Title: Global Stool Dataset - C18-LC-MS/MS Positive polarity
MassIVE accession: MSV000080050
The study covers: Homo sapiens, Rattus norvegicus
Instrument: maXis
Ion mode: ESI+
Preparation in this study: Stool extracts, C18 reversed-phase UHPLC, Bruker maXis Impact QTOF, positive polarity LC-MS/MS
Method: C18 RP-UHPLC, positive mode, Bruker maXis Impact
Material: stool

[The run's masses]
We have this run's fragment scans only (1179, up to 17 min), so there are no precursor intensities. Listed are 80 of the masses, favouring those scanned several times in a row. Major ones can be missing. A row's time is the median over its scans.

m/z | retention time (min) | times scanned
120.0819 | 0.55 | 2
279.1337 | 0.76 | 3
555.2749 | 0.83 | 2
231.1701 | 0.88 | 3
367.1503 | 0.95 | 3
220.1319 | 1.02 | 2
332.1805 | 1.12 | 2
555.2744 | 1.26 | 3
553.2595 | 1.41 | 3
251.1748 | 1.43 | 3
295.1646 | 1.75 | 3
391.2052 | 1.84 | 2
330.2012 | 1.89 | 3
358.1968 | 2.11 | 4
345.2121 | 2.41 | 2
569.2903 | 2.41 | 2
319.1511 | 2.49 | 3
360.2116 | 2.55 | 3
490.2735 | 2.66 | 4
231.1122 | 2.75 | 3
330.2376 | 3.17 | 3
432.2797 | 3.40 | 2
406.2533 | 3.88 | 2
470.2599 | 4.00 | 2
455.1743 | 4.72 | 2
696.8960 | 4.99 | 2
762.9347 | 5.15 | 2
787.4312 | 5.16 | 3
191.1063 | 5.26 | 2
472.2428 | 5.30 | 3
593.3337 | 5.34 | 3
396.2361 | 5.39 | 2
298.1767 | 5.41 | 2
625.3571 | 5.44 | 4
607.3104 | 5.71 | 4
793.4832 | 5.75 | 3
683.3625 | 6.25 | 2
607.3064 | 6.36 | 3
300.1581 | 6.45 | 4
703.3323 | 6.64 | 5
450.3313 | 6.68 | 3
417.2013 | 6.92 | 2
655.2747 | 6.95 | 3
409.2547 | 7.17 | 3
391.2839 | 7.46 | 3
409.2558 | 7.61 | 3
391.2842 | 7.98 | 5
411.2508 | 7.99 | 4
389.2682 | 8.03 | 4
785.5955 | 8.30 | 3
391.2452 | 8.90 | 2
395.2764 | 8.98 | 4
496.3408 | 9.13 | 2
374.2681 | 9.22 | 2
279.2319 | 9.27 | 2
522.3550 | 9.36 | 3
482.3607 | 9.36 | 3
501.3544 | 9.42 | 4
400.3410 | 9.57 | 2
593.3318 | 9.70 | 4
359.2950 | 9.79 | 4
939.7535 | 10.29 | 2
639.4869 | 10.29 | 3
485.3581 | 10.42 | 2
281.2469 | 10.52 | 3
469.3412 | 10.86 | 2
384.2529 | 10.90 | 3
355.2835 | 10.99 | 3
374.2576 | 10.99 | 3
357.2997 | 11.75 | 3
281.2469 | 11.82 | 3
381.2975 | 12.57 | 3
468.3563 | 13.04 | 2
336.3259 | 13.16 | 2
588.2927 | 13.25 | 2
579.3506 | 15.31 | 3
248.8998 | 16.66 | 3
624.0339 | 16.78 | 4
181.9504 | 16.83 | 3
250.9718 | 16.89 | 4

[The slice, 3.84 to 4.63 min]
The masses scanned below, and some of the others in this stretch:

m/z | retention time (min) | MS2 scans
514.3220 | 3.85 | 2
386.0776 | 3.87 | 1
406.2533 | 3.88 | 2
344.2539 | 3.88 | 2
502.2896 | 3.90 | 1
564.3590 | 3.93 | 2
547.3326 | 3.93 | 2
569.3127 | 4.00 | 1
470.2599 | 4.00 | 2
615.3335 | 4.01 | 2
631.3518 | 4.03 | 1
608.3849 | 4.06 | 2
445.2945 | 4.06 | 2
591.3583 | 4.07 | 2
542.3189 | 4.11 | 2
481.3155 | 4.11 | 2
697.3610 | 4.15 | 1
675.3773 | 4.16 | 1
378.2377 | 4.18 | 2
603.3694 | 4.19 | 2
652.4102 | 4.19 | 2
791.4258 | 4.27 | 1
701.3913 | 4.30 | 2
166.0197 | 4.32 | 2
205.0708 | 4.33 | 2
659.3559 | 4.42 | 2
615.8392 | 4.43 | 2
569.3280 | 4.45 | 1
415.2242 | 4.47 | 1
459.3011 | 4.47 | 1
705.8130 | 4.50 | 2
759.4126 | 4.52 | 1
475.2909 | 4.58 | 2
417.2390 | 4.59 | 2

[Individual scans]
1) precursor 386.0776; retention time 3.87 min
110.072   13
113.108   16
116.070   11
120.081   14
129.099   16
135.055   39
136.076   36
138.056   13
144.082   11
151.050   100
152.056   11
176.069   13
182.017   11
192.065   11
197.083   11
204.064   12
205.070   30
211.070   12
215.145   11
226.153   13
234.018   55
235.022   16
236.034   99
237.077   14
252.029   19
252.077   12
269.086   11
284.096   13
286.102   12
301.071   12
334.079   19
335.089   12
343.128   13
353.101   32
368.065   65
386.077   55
C16H15F3N3O3S+; most likely C16H14F3N3O3S as [M+H]+. No structure assigned. (p = 0.80).
Annotated peaks: 386.077 = precursor; 368.065 = C16H13F3N3O2S+ (H2O lost); 301.071 = C14H15F2O3S+ (C2FN3 lost); 269.086 = C13H13F2NO3+•; 176.069 = C8H9F3N+; 151.050 = C7H7N2O2+; 144.082 = C7H11FNO+; 138.056 = C4H9FNO3+; 116.070 = C5H10NO2+
Chance of each structure for C16H14F3N3O3S [M+H]+: Cc1c(OCC(F)(F)F)ccnc1CS(=O)c1nc2ccc(O)cc2[nH]1 (23%); Cc1c(OCC(F)(F)F)ccnc1CS(=O)(=O)c1nc2ccccc2[nH]1 (11%); OCc1c(OCC(F)(F)F)ccnc1CSc1nc2c(O)cccc2[nH]1 (in silico) (4%); Cc1c(OCC(F)(F)F)ccnc1CSc1nc2c(O)cc(O)cc2[nH]1 (in silico) (3%); other (59%)

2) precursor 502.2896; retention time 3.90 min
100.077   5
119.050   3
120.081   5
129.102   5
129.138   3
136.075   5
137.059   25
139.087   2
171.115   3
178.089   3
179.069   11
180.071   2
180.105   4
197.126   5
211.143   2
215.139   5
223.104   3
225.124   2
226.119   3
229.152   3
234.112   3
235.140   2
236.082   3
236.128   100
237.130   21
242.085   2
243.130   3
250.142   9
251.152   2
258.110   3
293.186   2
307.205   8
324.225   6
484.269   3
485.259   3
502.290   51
C27H40N3O6+; most likely C27H39N3O6 as [M+H]+. No structure assigned. (p = 0.94). Likely class: Phenols.
Annotated peaks: 502.290 = precursor; 307.205 = C22H27O+; 250.142 = C14H20NO3+; 236.128 = C13H18NO3+; 215.139 = C10H19N2O3+; 179.069 = C10H11O3+; 137.059 = C8H9O2+; 136.075 = C8H10NO+; 129.102 = C6H13N2O+; 120.081 = C8H10N+
Chance of each structure for C27H39N3O6 [M+H]+: COc1cc(CCC(=O)NCCCCNCCCNC(=O)CCc2ccc(O)c(OC)c2)ccc1O (in silico) (20%); COc1ccc(CCC(=O)NCCCCNCCCNC(=O)CCc2ccc(OC)c(O)c2)cc1O (in silico) (4%); other (76%)

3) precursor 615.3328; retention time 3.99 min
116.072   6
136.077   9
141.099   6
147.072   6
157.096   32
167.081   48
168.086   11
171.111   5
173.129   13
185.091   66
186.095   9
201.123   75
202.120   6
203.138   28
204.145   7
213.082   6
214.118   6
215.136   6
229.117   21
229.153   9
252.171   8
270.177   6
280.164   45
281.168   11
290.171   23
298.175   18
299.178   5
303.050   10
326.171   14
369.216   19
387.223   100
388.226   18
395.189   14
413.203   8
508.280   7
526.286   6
C27H47N6O10+; most likely C27H46N6O10 as [M+H]+. No structure assigned. (p = 0.97).
Annotated peaks: 526.286 = C24H40N5O8+ (C3H7NO2 lost); 413.203 = C18H29N4O7+; 326.171 = C15H24N3O5+; 298.175 = C14H24N3O4+; 290.171 = C12H24N3O5+; 280.164 = C14H22N3O3+; 270.177 = C8H24N5O5+; 252.171 = C13H22N3O2+; 229.117 = C10H17N2O4+; 214.118 = C9H16N3O3+; 213.082 = C4H13N4O6+; 204.145 = C7H18N5O2+; 203.138 = C9H19N2O3+; 201.123 = C9H17N2O3+; 185.091 = C8H13N2O3+; 173.129 = C8H17N2O2+; 167.081 = C8H11N2O2+; 157.096 = C7H13N2O2+

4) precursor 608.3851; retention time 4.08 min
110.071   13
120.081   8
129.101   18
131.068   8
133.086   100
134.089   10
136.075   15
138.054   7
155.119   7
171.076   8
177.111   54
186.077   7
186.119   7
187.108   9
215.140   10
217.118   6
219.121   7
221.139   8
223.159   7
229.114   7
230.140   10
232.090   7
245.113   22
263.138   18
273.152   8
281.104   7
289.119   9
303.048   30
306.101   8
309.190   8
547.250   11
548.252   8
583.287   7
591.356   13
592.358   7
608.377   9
[M+NH4]+ of C26H54O14: HO-PEG13-OH, OCCOCCOCCOCCOCCOCCOCCOCCOCCOCCOCCOCCOCCO. (p = 1.00).
Annotated peaks: 608.377 = precursor; 591.356 = C26H55O14+ (NH3 lost); 309.190 = C14H29O7+ (piece *CCOCCOCCOCCOCCOCCOCCO); 306.101 = C8H20NO11+; 230.140 = C11H20NO4+; 221.139 = C10H21O5+ (piece *CCOCCOCCOCCOCCO); 219.121 = C10H19O5+; 177.111 = C8H17O4+ (piece *CCOCCOCCOCCO); 133.086 = C6H13O3+ (piece *CCOCCOCCO)
Chance of each structure for C26H54O14 [M+NH4]+: HO-PEG13-OH, OCCOCCOCCOCCOCCOCCOCCOCCOCCOCCOCCOCCOCCO (100%); other (0%)

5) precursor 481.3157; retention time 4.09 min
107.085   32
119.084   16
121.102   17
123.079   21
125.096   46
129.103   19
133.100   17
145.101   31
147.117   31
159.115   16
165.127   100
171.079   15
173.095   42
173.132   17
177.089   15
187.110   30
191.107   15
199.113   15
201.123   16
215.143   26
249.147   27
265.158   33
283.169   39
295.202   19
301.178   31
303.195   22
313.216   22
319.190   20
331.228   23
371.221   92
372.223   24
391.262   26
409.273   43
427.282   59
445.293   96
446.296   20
Tentative: Ecdysterone (C27H44O7, [M+H]+), CC(C)(O)CCC(O)C(C)(O)C1CCC2(O)C3=C(CCC12C)C1(C)CC(O)C(O)CC1C(=O)C3, or a close isomer. Could also be CC(C)(O)CCC(O)C(C)(O)C1CCC2(O)C3=CC(=O)C4CC(O)C(O)CC4(C)C3CCC12C.
Annotated peaks: 445.293 = C27H41O5+ (2 H2O lost); 427.282 = C27H39O4+ (3 H2O lost); 409.273 = C27H37O3+; 331.228 = C21H31O3+; 319.190 = C19H27O4+; 303.195 = C19H27O3+; 215.143 = C15H19O+; 191.107 = C12H15O2+; 187.110 = C13H15O+; 173.095 = C12H13O+; 165.127 = C11H17O+; 145.101 = C11H13+; 133.100 = C10H13+; 125.096 = C8H13O+; 123.079 = C8H11O+; 121.102 = C9H13+; 119.084 = C9H11+; 107.085 = C8H11+

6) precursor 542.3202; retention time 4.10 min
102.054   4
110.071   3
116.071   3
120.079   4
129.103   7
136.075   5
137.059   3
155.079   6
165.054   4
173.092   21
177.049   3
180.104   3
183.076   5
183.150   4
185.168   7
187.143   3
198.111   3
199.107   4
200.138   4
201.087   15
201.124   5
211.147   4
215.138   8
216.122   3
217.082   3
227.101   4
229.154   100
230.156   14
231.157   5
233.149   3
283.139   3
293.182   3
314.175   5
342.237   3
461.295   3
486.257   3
C25H44N5O8+; most likely C25H43N5O8 as [M+H]+. No structure assigned. (p = 0.93).
Annotated peaks: 229.154 = C11H21N2O3+; 215.138 = C10H19N2O3+; 201.124 = C9H17N2O3+; 201.087 = C8H13N2O4+; 199.107 = C9H15N2O3+; 183.150 = C10H19N2O+; 183.076 = C8H11N2O3+; 173.092 = C7H13N2O3+; 136.075 = C8H10NO+; 129.103 = C6H13N2O+; 102.054 = C4H8NO2+

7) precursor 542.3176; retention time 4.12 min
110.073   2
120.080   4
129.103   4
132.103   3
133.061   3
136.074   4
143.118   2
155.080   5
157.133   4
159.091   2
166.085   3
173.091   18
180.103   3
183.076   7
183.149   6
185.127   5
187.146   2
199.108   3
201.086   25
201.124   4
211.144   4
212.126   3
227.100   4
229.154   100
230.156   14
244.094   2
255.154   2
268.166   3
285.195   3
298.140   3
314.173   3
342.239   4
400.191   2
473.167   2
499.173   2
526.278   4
C25H44N5O8+; most likely C25H43N5O8 as [M+H]+. No structure assigned. (p = 0.94). Likely class: Polypeptides.
Annotated peaks: 229.154 = C11H21N2O3+; 201.086 = C8H13N2O4+; 185.127 = C9H17N2O2+; 183.149 = C10H19N2O+; 183.076 = C8H11N2O3+; 157.133 = C8H17N2O+; 155.080 = C7H11N2O2+; 129.103 = C6H13N2O+

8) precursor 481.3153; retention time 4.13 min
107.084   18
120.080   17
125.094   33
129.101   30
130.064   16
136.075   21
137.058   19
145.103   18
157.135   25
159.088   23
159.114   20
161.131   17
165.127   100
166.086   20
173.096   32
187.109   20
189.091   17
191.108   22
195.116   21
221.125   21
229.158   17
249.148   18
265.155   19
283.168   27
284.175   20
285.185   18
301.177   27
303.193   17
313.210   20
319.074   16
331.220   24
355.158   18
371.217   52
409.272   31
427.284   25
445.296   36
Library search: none. No formula scored well. Losses from the precursor: 3 H2O to 427.284. Fragments with one fitting formula: 120.080 C8H10N+. Commonly read as 120.080 (phenylalanine immonium), though other structures fit.

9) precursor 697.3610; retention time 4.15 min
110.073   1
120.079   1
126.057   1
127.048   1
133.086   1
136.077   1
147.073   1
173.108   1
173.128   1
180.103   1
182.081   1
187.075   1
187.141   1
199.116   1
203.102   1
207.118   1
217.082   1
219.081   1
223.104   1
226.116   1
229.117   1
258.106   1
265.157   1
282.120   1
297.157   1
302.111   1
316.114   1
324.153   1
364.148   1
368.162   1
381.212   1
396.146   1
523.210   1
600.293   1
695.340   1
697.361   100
C38H46FN8O4+ fits the precursor's mass; [M+H]+ of C38H45FN8O4. Structure not assigned.
Annotated peaks: 697.361 = precursor; 364.148 = C26H19FN+; 282.120 = C11H16N5O4+; 258.106 = C8H14N6O4+•; 217.082 = C9H9N6O+; 182.081 = C9H12NO3+; 180.103 = C7H15FNO3+; 173.128 = C8H17N2O2+; 136.077 = C5H11FNO2+; 126.057 = C3H9FNO3+

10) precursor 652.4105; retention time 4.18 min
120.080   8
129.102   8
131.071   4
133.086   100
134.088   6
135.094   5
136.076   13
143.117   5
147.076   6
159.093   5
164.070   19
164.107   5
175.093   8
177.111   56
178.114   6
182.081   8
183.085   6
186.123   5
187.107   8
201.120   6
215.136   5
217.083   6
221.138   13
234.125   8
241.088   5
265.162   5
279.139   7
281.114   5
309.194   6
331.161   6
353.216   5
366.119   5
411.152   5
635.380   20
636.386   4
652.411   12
C28H62NO15+; most likely C28H58O15 as [M+NH4]+. No structure assigned. (p = 0.93). Likely class: Organooxygen compounds.
Annotated peaks: 652.411 = precursor; 635.380 = C28H59O15+ (NH3 lost); 353.216 = C16H33O8+; 331.161 = C12H27O10+; 265.162 = C12H25O6+; 221.138 = C10H21O5+; 183.085 = C6H15O6+; 182.081 = C9H12NO3+; 177.111 = C8H17O4+; 164.107 = C10H14NO+; 164.070 = C9H10NO2+; 133.086 = C6H13O3+

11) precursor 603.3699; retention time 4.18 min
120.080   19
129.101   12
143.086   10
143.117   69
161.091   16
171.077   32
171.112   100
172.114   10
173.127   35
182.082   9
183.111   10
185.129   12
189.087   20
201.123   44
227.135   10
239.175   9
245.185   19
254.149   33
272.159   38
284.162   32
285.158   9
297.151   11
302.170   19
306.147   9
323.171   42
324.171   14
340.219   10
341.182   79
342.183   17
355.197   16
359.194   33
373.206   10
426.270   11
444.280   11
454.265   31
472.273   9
C27H51N6O9+; most likely C27H50N6O9 as [M+H]+. No structure assigned. (p = 0.96).
Annotated peaks: 472.273 = C21H38N5O7+; 454.265 = C21H36N5O6+; 444.280 = C20H38N5O6+; 373.206 = C16H29N4O6+; 359.194 = C17H29NO7+•; 341.182 = C15H25N4O5+; 340.219 = C12H30N5O6+; 306.147 = C20H20NO2+; 302.170 = C13H24N3O5+; 297.151 = C8H21N6O6+; 272.159 = C12H22N3O4+; 254.149 = C12H20N3O3+; 245.185 = C12H25N2O3+; 239.175 = C13H23N2O2+; 227.135 = C6H19N4O5+; 201.123 = C9H17N2O3+; 185.129 = C9H17N2O2+; 183.111 = C7H13N5O+•; 171.112 = C8H15N2O2+; 171.077 = C7H11N2O3+; 161.091 = C6H13N2O3+; 143.117 = C7H15N2O+; 129.101 = C6H13N2O+; 120.080 = C8H10N+

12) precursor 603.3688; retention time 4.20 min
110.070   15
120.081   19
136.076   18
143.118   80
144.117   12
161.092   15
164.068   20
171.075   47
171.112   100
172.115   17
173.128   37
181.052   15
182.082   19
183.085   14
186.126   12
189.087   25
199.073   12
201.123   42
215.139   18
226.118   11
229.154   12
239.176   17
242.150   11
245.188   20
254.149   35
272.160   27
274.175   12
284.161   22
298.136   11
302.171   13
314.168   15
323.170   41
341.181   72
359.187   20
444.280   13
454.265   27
C27H51N6O9+; most likely C27H50N6O9 as [M+H]+. No structure assigned. (p = 0.93).
Annotated peaks: 454.265 = C21H36N5O6+; 444.280 = C20H38N5O6+; 359.187 = C10H27N6O8+; 302.171 = C13H24N3O5+; 298.136 = C8H20N5O7+; 284.161 = C13H22N3O4+; 274.175 = C12H24N3O4+; 272.160 = C12H22N3O4+; 254.149 = C12H20N3O3+; 242.150 = C11H20N3O3+; 239.176 = C13H23N2O2+; 229.154 = C11H21N2O3+; 226.118 = C10H16N3O3+; 215.139 = C10H19N2O3+; 201.123 = C9H17N2O3+; 199.073 = C9H7N6+; 173.128 = C8H17N2O2+; 171.112 = C8H15N2O2+; 161.092 = C6H13N2O3+; 143.118 = C7H15N2O+; 120.081 = C8H10N+; 110.070 = C5H8N3+

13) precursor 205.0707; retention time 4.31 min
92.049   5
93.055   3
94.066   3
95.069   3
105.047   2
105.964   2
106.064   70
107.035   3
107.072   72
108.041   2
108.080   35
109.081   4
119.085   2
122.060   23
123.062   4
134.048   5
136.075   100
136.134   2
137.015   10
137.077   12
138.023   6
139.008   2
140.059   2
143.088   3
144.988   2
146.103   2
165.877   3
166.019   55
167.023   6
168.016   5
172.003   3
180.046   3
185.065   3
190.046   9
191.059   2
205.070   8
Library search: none. No formula scored well. Fragments with one fitting formula: 122.060 C7H8NO+, 106.064 C7H8N+.

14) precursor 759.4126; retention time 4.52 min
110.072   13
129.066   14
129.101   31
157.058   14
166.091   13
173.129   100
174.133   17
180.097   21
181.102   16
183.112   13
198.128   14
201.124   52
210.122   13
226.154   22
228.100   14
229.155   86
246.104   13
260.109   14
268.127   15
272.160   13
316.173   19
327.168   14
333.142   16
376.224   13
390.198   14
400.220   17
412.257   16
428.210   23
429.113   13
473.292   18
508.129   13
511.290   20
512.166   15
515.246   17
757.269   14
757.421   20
Formula only (level 4): C44H51FN8O3, [M+H]+.
Annotated peaks: 512.166 = C34H23FNO3+; 429.113 = C27H14FN4O+; 412.257 = C24H34N3O3+; 333.142 = C13H17N8O3+; 316.173 = C14H20N8O+•; 272.160 = C13H18N7+; 268.127 = C10H16N6O3+•; 260.109 = C15H15FNO2+; 246.104 = C13H13FN3O+; 229.155 = C11H21N2O3+; 173.129 = C8H17N2O2+; 129.101 = C6H13N2O+; 129.066 = C5H9N2O2+

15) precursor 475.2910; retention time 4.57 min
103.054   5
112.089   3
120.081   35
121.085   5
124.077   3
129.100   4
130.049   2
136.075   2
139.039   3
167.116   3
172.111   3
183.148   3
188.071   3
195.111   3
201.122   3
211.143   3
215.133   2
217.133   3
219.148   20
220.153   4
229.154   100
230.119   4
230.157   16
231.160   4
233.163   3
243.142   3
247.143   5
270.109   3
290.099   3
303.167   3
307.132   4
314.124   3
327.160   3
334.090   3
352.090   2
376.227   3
C25H39N4O5+; most likely C25H38N4O5 as [M+H]+. No structure assigned. (p = 0.95).
Annotated peaks: 247.143 = C14H19N2O2+; 229.154 = C11H21N2O3+; 219.148 = C13H19N2O+; 120.081 = C8H10N+; 103.054 = C8H7+
Chance of each structure for C25H38N4O5 [M+H]+: CCC(C)C(NC(=O)C1CCCN1C(=O)C(Cc1ccccc1)NC(=O)C(N)C(C)C)C(=O)O (in silico) (12%); CC(C)CC(NC(=O)C1CCCN1C(=O)C(Cc1ccccc1)NC(=O)C(N)C(C)C)C(=O)O (in silico) (5%); other (83%)

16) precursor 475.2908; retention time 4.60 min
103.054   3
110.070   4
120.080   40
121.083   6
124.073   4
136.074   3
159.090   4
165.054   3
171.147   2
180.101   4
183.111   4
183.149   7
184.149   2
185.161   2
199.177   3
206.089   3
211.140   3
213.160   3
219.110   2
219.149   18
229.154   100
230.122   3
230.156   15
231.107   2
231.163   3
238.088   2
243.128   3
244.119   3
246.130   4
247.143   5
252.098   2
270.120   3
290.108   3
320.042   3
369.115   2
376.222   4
C25H39N4O5+; most likely C25H38N4O5 as [M+H]+. No structure assigned. (p = 0.95).
Annotated peaks: 247.143 = C14H19N2O2+; 229.154 = C11H21N2O3+; 219.149 = C13H19N2O+; 183.149 = C10H19N2O+; 180.101 = C10H14NO2+; 120.080 = C8H10N+
Chance of each structure for C25H38N4O5 [M+H]+: CCC(C)C(NC(=O)C1CCCN1C(=O)C(Cc1ccccc1)NC(=O)C(N)C(C)C)C(=O)O (in silico) (12%); CC(C)CC(NC(=O)C1CCCN1C(=O)C(Cc1ccccc1)NC(=O)C(N)C(C)C)C(=O)O (in silico) (5%); other (83%)

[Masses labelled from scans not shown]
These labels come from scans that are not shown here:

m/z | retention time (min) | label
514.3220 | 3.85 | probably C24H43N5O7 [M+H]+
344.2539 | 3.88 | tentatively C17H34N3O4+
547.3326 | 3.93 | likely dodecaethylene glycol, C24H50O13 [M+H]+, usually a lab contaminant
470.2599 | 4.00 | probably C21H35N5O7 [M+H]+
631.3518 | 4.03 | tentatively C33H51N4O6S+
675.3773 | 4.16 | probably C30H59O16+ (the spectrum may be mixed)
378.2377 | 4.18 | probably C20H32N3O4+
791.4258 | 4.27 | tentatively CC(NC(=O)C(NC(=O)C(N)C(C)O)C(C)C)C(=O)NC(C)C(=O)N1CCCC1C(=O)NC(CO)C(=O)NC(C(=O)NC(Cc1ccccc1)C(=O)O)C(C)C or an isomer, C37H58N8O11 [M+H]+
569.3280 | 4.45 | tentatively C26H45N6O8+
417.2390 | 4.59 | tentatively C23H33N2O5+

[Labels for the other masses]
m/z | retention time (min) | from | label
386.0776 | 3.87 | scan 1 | probably C16H14F3N3O3S [M+H]+
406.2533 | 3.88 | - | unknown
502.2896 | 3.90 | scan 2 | probably C27H39N3O6 [M+H]+
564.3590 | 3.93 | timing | probably [M+NH4]+ of the molecule that gives 547.3326 (likely dodecaethylene glycol), usually a lab contaminant
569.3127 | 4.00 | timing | probably [M+Na]+ of the molecule that gives 547.3326 (likely dodecaethylene glycol), usually a lab contaminant
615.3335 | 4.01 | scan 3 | probably C27H46N6O10 [M+H]+
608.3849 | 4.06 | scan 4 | HO-PEG13-OH, C26H54O14 [M+NH4]+, usually a lab contaminant
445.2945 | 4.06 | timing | probably [M+H-2H2O]+ of the molecule that gives 481.3155 (tentatively Ecdysterone or an isomer)
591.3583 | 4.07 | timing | probably [M+H]+ of the molecule that gives 608.3849 (HO-PEG13-OH), usually a lab contaminant
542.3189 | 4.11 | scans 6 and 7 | probably C25H43N5O8 [M+H]+
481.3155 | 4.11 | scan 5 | tentatively Ecdysterone or an isomer, C27H44O7 [M+H]+
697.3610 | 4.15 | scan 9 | probably C38H45FN8O4 [M+H]+
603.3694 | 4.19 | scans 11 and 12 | probably C27H50N6O9 [M+H]+
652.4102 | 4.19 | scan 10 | probably C28H58O15 [M+NH4]+, in a PEG-type series, so probably a contaminant
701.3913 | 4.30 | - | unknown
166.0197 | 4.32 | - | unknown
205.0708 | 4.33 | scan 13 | unknown
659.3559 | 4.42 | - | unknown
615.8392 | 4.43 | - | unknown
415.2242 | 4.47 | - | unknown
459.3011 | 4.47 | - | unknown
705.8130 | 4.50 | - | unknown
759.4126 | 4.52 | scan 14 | probably C44H51FN8O3 [M+H]+
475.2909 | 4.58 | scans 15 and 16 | probably C25H38N4O5 [M+H]+

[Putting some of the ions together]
- At 3.93 min, 3 masses probably come from one molecule, likely dodecaethylene glycol (C24H50O13), usually a lab contaminant: 547.3326 [M+H]+, 569.3127 [M+Na]+ and 564.3590 [M+NH4]+.
- At 4.06 min, 2 masses probably come from one molecule, HO-PEG13-OH (C26H54O14), usually a lab contaminant: 608.3849 [M+NH4]+ and 591.3583 [M+H]+.
- At 4.11 min, 2 masses probably come from one molecule, tentatively Ecdysterone or an isomer (C27H44O7): 481.3155 [M+H]+ and 445.2945 [M+H-2H2O]+.